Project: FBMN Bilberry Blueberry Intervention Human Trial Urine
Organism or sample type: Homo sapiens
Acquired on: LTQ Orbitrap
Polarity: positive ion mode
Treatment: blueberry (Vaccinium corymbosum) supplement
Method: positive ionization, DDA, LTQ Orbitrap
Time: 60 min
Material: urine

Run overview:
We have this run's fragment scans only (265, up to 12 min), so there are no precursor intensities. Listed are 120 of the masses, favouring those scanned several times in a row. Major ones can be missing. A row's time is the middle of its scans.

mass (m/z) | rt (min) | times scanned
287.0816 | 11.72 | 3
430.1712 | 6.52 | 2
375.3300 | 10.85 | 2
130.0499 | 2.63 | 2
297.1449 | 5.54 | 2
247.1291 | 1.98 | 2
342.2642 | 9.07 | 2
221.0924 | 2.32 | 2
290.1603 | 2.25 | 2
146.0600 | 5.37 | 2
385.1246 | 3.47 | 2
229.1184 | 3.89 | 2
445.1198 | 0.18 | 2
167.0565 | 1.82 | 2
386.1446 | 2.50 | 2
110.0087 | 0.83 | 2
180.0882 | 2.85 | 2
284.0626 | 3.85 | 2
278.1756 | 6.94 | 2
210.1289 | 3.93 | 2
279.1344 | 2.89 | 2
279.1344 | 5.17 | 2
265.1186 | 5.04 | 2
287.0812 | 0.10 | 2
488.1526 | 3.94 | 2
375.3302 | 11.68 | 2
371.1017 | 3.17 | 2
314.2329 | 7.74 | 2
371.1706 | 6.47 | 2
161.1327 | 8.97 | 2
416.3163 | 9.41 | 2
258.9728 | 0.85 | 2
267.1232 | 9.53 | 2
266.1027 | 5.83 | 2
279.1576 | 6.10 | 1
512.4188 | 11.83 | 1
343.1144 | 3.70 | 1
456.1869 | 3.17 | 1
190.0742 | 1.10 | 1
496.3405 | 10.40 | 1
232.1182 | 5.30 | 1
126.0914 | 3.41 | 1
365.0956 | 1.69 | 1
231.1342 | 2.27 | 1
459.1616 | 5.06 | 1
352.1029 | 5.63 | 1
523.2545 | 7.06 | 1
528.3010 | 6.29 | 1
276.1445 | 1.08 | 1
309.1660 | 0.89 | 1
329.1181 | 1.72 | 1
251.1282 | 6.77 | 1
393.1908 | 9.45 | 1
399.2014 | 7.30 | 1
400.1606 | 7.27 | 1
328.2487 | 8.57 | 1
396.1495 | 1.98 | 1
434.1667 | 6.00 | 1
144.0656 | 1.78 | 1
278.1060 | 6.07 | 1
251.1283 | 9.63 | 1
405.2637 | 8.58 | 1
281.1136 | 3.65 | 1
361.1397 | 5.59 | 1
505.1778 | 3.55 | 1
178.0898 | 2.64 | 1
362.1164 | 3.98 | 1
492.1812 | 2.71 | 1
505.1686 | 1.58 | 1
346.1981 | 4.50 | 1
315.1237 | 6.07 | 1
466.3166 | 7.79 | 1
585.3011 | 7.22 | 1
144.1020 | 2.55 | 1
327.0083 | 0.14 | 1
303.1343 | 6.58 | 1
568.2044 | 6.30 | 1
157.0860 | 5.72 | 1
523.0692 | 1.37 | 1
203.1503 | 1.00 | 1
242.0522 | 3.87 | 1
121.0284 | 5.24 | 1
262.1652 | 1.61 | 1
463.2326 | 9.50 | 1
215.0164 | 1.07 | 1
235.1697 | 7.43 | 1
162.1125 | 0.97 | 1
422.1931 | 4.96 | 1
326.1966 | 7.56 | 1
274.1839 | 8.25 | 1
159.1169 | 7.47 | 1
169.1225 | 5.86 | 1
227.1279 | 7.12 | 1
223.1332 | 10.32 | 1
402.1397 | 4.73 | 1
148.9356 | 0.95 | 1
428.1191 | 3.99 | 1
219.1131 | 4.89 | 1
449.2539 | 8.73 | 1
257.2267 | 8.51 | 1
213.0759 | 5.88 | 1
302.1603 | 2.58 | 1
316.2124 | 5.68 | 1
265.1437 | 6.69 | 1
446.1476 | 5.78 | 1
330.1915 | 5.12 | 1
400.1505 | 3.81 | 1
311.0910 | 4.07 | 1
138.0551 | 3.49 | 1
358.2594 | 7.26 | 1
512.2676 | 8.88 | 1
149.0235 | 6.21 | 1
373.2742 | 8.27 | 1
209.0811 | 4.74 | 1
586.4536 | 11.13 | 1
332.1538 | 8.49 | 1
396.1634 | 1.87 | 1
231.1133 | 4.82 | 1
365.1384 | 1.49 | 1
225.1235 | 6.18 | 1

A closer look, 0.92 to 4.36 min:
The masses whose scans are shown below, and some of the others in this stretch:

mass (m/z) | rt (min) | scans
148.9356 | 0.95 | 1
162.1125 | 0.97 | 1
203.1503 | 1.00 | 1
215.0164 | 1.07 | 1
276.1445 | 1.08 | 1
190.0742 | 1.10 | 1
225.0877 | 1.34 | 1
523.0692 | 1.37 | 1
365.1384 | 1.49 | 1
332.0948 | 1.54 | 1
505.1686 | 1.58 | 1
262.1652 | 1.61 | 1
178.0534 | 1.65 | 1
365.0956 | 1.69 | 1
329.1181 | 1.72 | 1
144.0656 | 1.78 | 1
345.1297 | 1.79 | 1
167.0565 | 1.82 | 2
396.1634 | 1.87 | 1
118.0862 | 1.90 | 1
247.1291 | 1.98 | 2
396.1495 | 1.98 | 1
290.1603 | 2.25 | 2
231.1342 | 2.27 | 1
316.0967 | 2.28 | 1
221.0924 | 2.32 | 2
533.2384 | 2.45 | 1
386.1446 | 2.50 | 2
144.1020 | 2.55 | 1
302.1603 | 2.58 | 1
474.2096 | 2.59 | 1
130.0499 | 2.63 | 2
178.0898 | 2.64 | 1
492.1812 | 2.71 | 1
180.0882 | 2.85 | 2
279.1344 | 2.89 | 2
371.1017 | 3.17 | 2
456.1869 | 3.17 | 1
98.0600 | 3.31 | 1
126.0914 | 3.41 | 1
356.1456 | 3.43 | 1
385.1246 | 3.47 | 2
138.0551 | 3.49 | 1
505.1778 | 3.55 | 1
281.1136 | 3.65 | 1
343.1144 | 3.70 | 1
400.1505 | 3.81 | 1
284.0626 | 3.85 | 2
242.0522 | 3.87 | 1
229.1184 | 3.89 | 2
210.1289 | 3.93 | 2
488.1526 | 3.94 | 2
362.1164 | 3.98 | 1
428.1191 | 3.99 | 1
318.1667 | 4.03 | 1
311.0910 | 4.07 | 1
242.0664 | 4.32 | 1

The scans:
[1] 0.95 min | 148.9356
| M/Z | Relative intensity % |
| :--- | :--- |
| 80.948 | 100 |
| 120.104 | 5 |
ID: Likely inorganic or metal-containing ion.

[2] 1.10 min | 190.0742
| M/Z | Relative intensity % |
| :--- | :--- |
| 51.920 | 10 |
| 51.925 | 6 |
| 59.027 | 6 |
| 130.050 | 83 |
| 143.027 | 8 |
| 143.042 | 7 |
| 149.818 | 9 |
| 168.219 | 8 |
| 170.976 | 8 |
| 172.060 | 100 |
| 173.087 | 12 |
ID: Formula: undetermined. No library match.

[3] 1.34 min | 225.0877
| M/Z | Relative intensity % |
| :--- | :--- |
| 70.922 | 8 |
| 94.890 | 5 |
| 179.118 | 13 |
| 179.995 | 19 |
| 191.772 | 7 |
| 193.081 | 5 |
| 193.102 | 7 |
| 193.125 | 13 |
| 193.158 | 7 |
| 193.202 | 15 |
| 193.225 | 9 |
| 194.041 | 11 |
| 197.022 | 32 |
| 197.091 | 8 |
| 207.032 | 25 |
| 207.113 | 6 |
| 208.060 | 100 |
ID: Best ion formula, uncertain: C10H13N2O4+. A better scan would help confirm this. Some main peaks are unassigned, so the spectrum may be mixed.

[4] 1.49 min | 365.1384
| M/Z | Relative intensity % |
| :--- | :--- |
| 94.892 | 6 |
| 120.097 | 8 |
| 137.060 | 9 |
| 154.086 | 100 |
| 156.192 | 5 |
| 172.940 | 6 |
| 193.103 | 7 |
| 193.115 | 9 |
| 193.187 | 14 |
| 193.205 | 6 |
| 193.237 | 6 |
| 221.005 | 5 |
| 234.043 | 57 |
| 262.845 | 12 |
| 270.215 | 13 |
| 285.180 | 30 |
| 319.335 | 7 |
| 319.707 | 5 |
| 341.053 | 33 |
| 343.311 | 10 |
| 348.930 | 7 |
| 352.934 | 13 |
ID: Losses from the precursor: SO3 to 285.180. Formula: undetermined. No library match.

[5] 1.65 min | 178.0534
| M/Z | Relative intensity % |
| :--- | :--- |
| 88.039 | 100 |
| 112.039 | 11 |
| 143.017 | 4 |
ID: [M+H]+ of C6H11NO3S, probably 2-amino-3-prop-2-enylsulfinylpropanoic acid, C=CC[S+]([O-])CC(N)C(=O)O. Class: Carboxylic acids and derivatives.
Candidates for C6H11NO3S [M+H]+, with the chance of each:
  2-amino-3-prop-2-enylsulfinylpropanoic acid, C=CC[S+]([O-])CC(N)C(=O)O (84%)
  S-(1-Propenyl)-cysteine sulfoxide, CC=C[S+]([O-])CC(N)C(=O)O (8%)
  other (8%)
Peak assignments:
  143.017 C6H7O2S+ (H2O + NH3 lost)
  112.039 C5H6NO2+
  88.039 C3H6NO2+ (C3H6OS lost)

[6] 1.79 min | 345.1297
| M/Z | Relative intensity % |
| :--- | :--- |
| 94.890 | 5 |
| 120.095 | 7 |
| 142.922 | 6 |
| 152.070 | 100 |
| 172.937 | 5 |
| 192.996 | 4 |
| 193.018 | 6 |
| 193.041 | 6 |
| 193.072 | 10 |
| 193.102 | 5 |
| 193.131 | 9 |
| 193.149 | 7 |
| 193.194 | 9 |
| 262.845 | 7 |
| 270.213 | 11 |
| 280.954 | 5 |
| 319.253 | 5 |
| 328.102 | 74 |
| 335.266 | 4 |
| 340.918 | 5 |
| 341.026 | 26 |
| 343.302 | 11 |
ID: Losses from the precursor: NH3 to 328.102. Candidate ion formulas, none certain: C14H21N2O8+, score 0.30. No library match.

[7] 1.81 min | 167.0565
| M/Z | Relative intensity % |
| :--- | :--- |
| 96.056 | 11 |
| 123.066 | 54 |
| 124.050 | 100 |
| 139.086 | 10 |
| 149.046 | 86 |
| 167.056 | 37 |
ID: Ion C6H7N4O2+, likely [M+H]+ of C6H6N4O2; structure open.
Candidates for C6H6N4O2 [M+H]+, with the chance of each:
  3-Methylxanthine, Cn1c(=O)[nH]c(=O)c2[nH]cnc21 (38%)
  7-methylxanthine, Cn1cnc2nc(O)nc(O)c21 (10%)
  5-amino-3-methylimidazo[4,5-d][1,3]oxazin-7-one, Cn1cnc2c(=O)oc(N)nc21 (6%)
  7-methyl-3,9-dihydropurine-2,8-dione, Cn1c(=O)[nH]c2[nH]c(=O)ncc21 (6%)
  9-Methylxanthine, Cn1cnc2c(=O)[nH]c(=O)[nH]c21 (5%)
  other (35%)
Peak assignments:
  167.056 precursor
  149.046 C6H5N4O+ (H2O lost)
  124.050 C5H6N3O+ (HNCO lost)
  123.066 C5H7N4+ (CO2 lost)
  96.056 C4H6N3+ (C2HNO2 lost)

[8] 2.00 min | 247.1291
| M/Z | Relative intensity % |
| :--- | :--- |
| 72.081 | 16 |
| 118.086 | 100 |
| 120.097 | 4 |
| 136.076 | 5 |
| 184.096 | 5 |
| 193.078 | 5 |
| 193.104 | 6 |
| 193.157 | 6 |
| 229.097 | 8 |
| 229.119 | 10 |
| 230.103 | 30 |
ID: Ion C10H19N2O5+, likely [M+H]+ of C10H18N2O5; structure open. Class: Carboxylic acids and derivatives.
Candidates for C10H18N2O5 [M+H]+, with the chance of each:
  gamma-glutamylvaline, CC(C)C(NC(=O)CCC(N)C(=O)O)C(=O)O (51%)
  2-amino-5-[[(1S)-1-carboxybutyl]amino]-5-oxopentanoic acid, CCCC(NC(=O)CCC(N)C(=O)O)C(=O)O (8%)
  other (41%)
Peak assignments:
  230.103 C10H16NO5+ (NH3 lost)
  184.096 C9H14NO3+ (CH5NO2 lost)
  136.076 C8H10NO+
  118.086 C5H12NO2+ (C5H7NO3 lost)
  72.081 C4H10N+ (C6H9NO5 lost)

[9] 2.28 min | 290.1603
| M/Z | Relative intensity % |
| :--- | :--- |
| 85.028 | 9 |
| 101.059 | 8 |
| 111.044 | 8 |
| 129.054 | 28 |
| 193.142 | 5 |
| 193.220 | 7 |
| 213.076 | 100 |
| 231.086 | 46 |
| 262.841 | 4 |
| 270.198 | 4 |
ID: Ion formula C13H24NO6+; adduct and structure open.
Peak assignments:
  231.086 C10H15O6+ (C3H9N lost)
  213.076 C10H13O5+
  129.054 C6H9O3+ (C7H15NO3 lost)
  111.044 C6H7O2+ (C7H17NO4 lost)
  101.059 C5H9O2+ (C8H15NO4 lost)
  85.028 C4H5O2+

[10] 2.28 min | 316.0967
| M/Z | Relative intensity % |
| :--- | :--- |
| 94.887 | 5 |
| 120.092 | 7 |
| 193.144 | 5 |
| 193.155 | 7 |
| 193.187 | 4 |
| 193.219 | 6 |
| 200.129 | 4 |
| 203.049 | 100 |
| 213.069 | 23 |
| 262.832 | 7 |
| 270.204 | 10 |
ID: Candidate ion formulas, none certain: C20H14NO3+, score 0.10. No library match.

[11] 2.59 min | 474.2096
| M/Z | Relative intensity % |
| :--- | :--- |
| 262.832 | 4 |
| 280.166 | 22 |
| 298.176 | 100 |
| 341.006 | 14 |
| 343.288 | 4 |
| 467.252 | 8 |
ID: Ion C23H33NNaO8+, likely [M+Na]+ of C23H33NO8; structure open.
Peak assignments:
  298.176 C17H25NNaO2+ (C6H8O6 lost)
  280.166 C17H23NNaO+ (C6H10O7 lost)

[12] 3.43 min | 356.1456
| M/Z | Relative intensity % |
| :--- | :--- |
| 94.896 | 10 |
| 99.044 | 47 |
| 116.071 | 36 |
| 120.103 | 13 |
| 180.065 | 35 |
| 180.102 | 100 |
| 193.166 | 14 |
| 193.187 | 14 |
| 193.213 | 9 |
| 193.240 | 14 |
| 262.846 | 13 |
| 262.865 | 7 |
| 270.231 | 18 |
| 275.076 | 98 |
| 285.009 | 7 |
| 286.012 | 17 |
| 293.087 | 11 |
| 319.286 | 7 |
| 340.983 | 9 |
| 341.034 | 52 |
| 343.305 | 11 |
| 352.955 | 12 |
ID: Formula: undetermined. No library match.

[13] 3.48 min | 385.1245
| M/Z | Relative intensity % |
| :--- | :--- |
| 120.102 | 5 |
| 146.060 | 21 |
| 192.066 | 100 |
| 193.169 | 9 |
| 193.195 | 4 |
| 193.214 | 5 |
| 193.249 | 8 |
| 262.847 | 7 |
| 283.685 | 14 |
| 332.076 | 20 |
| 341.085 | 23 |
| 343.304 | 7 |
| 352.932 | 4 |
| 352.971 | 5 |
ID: Candidate ion formulas, none certain: C16H21N2O9+, score 0.19. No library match.

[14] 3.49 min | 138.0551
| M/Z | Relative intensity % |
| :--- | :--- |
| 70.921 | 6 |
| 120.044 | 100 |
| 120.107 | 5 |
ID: Ion formula C7H8NO2+; adduct and structure open.
Peak assignments:
  120.044 C7H6NO+ (H2O lost)

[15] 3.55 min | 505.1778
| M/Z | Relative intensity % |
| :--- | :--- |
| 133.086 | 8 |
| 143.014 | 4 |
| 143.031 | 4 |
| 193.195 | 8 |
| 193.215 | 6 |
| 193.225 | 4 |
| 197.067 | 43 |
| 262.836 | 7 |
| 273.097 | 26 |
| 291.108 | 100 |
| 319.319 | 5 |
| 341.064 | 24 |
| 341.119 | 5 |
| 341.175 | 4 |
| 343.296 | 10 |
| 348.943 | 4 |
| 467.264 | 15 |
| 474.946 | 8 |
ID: Best ion formula, uncertain: C18H33O16+. A better scan would help confirm this.
Peak assignments:
  291.108 C12H19O8+
  273.097 C12H17O7+
  193.195 C14H25+
  133.086 C6H13O3+

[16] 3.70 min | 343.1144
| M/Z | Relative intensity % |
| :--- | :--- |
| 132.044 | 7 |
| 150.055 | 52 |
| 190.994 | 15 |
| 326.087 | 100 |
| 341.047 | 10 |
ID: Best ion formula, uncertain: C14H19N2O8+. A better scan would help confirm this.
Candidates for C14H15NO8 [M+NH4]+, with the chance of each:
  Pancratistatin, O=C1NC2C(O)C(O)C(O)C(O)C2c2cc3c(c(O)c21)OCO3 (25%)
  other (75%)
Peak assignments:
  326.087 C14H16NO8+ (NH3 lost)
  150.055 C8H8NO2+ (C6H11NO6 lost)
  132.044 C8H6NO+

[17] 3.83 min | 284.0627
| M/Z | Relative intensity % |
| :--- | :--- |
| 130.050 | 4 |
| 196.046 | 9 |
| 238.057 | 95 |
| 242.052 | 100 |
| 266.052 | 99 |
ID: Losses from the precursor: H2O to 266.052, C2H2O to 242.052, CH2O2 to 238.057. Formula: undetermined. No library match.

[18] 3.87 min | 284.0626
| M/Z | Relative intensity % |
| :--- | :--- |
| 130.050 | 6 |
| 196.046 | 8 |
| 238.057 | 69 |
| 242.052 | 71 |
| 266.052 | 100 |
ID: Level 4: C9H10N5O6+.
Peak assignments:
  266.052 C9H8N5O5+ (H2O lost)
  242.052 C7H8N5O5+ (C2H2O lost)
  238.057 C8H8N5O4+ (CH2O2 lost)
  196.046 C6H6N5O3+ (C3H4O3 lost)
  130.050 C5H8NO3+ (C4H2N4O3 lost)

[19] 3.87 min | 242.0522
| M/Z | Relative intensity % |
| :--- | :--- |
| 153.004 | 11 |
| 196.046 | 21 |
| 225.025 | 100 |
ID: Losses from the precursor: NH3 to 225.025, CH2O2 to 196.046. Formula: undetermined. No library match.

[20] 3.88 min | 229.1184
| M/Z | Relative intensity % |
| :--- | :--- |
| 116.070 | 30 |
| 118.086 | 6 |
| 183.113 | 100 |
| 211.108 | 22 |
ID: Tentatively Pyroglutamylvaline, CC(C)C(NC(=O)C1CCC(=O)N1)C(=O)O or a related isomer (C10H16N2O4, [M+H]+).
Candidates for C10H16N2O4 [M+H]+, with the chance of each:
  Pyroglutamylvaline, CC(C)C(NC(=O)C1CCC(=O)N1)C(=O)O (31%)
  3-(3,6-dioxo-5-propan-2-ylpiperazin-2-yl)propanoic acid, CC(C)C1NC(=O)C(CCC(=O)O)NC1=O (11%)
  other (58%)
Peak assignments:
  211.108 C10H15N2O3+ (H2O lost)
  183.113 C9H15N2O2+ (CH2O2 lost)
  118.086 C5H12NO2+ (C5H5NO2 lost)
  116.070 C5H10NO2+ (C5H7NO2 lost)

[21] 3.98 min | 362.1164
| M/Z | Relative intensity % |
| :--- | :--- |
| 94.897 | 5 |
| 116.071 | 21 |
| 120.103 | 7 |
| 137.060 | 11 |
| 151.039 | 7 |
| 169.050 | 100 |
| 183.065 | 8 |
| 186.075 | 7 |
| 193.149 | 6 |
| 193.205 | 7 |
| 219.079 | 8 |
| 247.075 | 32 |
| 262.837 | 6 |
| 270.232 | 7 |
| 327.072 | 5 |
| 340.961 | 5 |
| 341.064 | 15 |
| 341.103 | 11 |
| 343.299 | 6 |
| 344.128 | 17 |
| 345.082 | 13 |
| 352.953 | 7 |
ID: Best ion formula, uncertain: C17H20N3O4S+.
Peak assignments:
  247.075 C9H15N2O4S+ (C8H5N lost)
  219.079 C8H15N2O3S+ (C9H5NO lost)
  186.075 C8H12NO4+ (C9H8N2S lost)
  183.065 C9H11O4+ (C8H9N3S lost)
  169.050 C8H9O4+ (C9H11N3S lost)
  151.039 C8H7O3+
  137.060 C8H9O2+
  116.071 C5H10NO2+

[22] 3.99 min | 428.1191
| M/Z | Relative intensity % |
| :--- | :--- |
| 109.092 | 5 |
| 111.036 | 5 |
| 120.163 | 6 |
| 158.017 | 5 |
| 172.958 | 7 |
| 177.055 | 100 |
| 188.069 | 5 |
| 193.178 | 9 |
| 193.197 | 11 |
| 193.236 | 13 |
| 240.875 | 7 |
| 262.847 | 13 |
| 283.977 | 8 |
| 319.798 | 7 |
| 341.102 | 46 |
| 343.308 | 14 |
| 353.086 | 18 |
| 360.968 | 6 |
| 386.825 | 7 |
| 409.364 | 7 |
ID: Ion formula C18H22NO11+; adduct and structure open. A better scan would help confirm this.
Peak assignments:
  353.086 C16H17O9+ (C2H5NO2 lost)
  188.069 C11H10NO2+
  177.055 C10H9O3+

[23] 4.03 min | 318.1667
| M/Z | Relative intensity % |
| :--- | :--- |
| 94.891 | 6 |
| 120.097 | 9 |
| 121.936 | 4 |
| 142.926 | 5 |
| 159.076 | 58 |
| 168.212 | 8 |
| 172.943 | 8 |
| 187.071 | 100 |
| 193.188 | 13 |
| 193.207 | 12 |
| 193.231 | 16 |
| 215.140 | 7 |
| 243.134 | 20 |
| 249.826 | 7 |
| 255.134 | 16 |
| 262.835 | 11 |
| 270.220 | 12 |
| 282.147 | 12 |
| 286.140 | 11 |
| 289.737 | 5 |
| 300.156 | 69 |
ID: Best ion formula, uncertain: C13H24N3O6+. A better scan would help confirm this.
Peak assignments:
  300.156 C13H22N3O5+ (H2O lost)
  286.140 C12H20N3O5+ (CH4O lost)
  255.134 C12H19N2O4+ (CH5NO2 lost)
  243.134 C11H19N2O4+ (C2H5NO2 lost)
  187.071 C7H11N2O4+ (C6H13NO2 lost)
  159.076 C6H11N2O3+ (C7H13NO3 lost)

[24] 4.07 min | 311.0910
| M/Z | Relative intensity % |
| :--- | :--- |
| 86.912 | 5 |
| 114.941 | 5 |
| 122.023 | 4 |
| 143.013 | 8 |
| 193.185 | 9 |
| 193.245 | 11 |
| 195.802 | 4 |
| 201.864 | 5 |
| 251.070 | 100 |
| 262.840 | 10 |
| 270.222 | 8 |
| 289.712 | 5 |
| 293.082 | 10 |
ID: Ion formula C18H15O5+; adduct and structure open.
Peak assignments:
  251.070 C16H11O3+ (C2H4O2 lost)

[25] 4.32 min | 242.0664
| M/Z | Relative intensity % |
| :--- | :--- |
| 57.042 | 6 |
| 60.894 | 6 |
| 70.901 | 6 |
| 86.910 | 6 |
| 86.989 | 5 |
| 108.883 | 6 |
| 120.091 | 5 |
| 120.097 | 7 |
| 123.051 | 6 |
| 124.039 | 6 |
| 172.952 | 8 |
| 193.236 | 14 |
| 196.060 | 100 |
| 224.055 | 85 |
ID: Losses from the precursor: H2O to 224.055, CH2O2 to 196.060. Candidate ion formulas, none certain: C10H12NO6+, score 0.82. Top candidate: [M+H]+ of C10H11NO6. Assuming C10H12NO6+: assigned product ions: 224.055 C10H10NO5+, 196.060 C9H10NO4+, 124.039 C6H6NO2+. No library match.

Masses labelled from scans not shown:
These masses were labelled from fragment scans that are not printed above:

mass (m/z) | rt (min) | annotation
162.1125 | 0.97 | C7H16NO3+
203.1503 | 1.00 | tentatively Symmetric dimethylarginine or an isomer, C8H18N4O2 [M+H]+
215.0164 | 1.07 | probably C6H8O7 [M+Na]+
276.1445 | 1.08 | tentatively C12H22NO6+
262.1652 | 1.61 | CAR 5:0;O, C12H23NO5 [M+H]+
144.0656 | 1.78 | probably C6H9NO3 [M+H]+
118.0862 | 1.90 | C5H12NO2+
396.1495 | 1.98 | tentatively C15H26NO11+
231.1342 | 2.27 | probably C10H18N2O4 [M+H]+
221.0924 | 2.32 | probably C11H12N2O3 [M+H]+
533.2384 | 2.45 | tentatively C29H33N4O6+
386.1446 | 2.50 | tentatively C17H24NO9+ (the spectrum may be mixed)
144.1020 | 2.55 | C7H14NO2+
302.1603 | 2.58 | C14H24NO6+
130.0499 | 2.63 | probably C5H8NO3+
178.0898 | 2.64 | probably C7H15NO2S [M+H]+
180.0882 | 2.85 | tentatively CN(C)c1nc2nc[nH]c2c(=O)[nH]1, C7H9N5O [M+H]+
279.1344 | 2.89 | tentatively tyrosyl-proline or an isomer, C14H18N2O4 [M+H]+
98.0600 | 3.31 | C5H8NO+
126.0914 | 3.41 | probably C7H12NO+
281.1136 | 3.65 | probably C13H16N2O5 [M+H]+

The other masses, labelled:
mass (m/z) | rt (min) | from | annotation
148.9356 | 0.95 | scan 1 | probably an inorganic or metal-containing ion
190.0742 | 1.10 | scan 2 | no label
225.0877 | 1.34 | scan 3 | tentatively C10H13N2O4+ (the spectrum may be mixed)
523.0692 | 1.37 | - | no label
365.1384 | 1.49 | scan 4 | no label
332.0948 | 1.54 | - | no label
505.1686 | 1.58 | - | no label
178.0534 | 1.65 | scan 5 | likely 2-amino-3-prop-2-enylsulfinylpropanoic acid, C6H11NO3S [M+H]+
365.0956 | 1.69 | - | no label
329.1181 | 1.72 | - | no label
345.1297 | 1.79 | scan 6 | no label
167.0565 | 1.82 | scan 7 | probably C6H6N4O2 [M+H]+
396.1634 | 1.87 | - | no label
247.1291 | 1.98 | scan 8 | probably C10H18N2O5 [M+H]+
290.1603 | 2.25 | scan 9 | C13H24NO6+
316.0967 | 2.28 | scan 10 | no label
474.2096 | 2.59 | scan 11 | probably C23H33NO8 [M+Na]+
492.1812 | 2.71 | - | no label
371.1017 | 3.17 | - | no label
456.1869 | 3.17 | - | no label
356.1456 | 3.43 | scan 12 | no label
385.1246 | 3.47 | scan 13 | no label
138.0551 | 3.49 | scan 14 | C7H8NO2+
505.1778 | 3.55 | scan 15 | tentatively C18H33O16+
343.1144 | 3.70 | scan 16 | tentatively C14H19N2O8+
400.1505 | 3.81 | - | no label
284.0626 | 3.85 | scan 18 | C9H10N5O6+
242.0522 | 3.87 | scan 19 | no label
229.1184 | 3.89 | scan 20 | tentatively Pyroglutamylvaline or an isomer, C10H16N2O4 [M+H]+
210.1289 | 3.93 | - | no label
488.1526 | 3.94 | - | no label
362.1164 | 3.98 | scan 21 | tentatively C17H20N3O4S+
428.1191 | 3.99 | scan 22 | probably C18H22NO11+
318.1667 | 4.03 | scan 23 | tentatively C13H24N3O6+
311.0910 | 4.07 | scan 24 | C18H15O5+
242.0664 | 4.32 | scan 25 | no label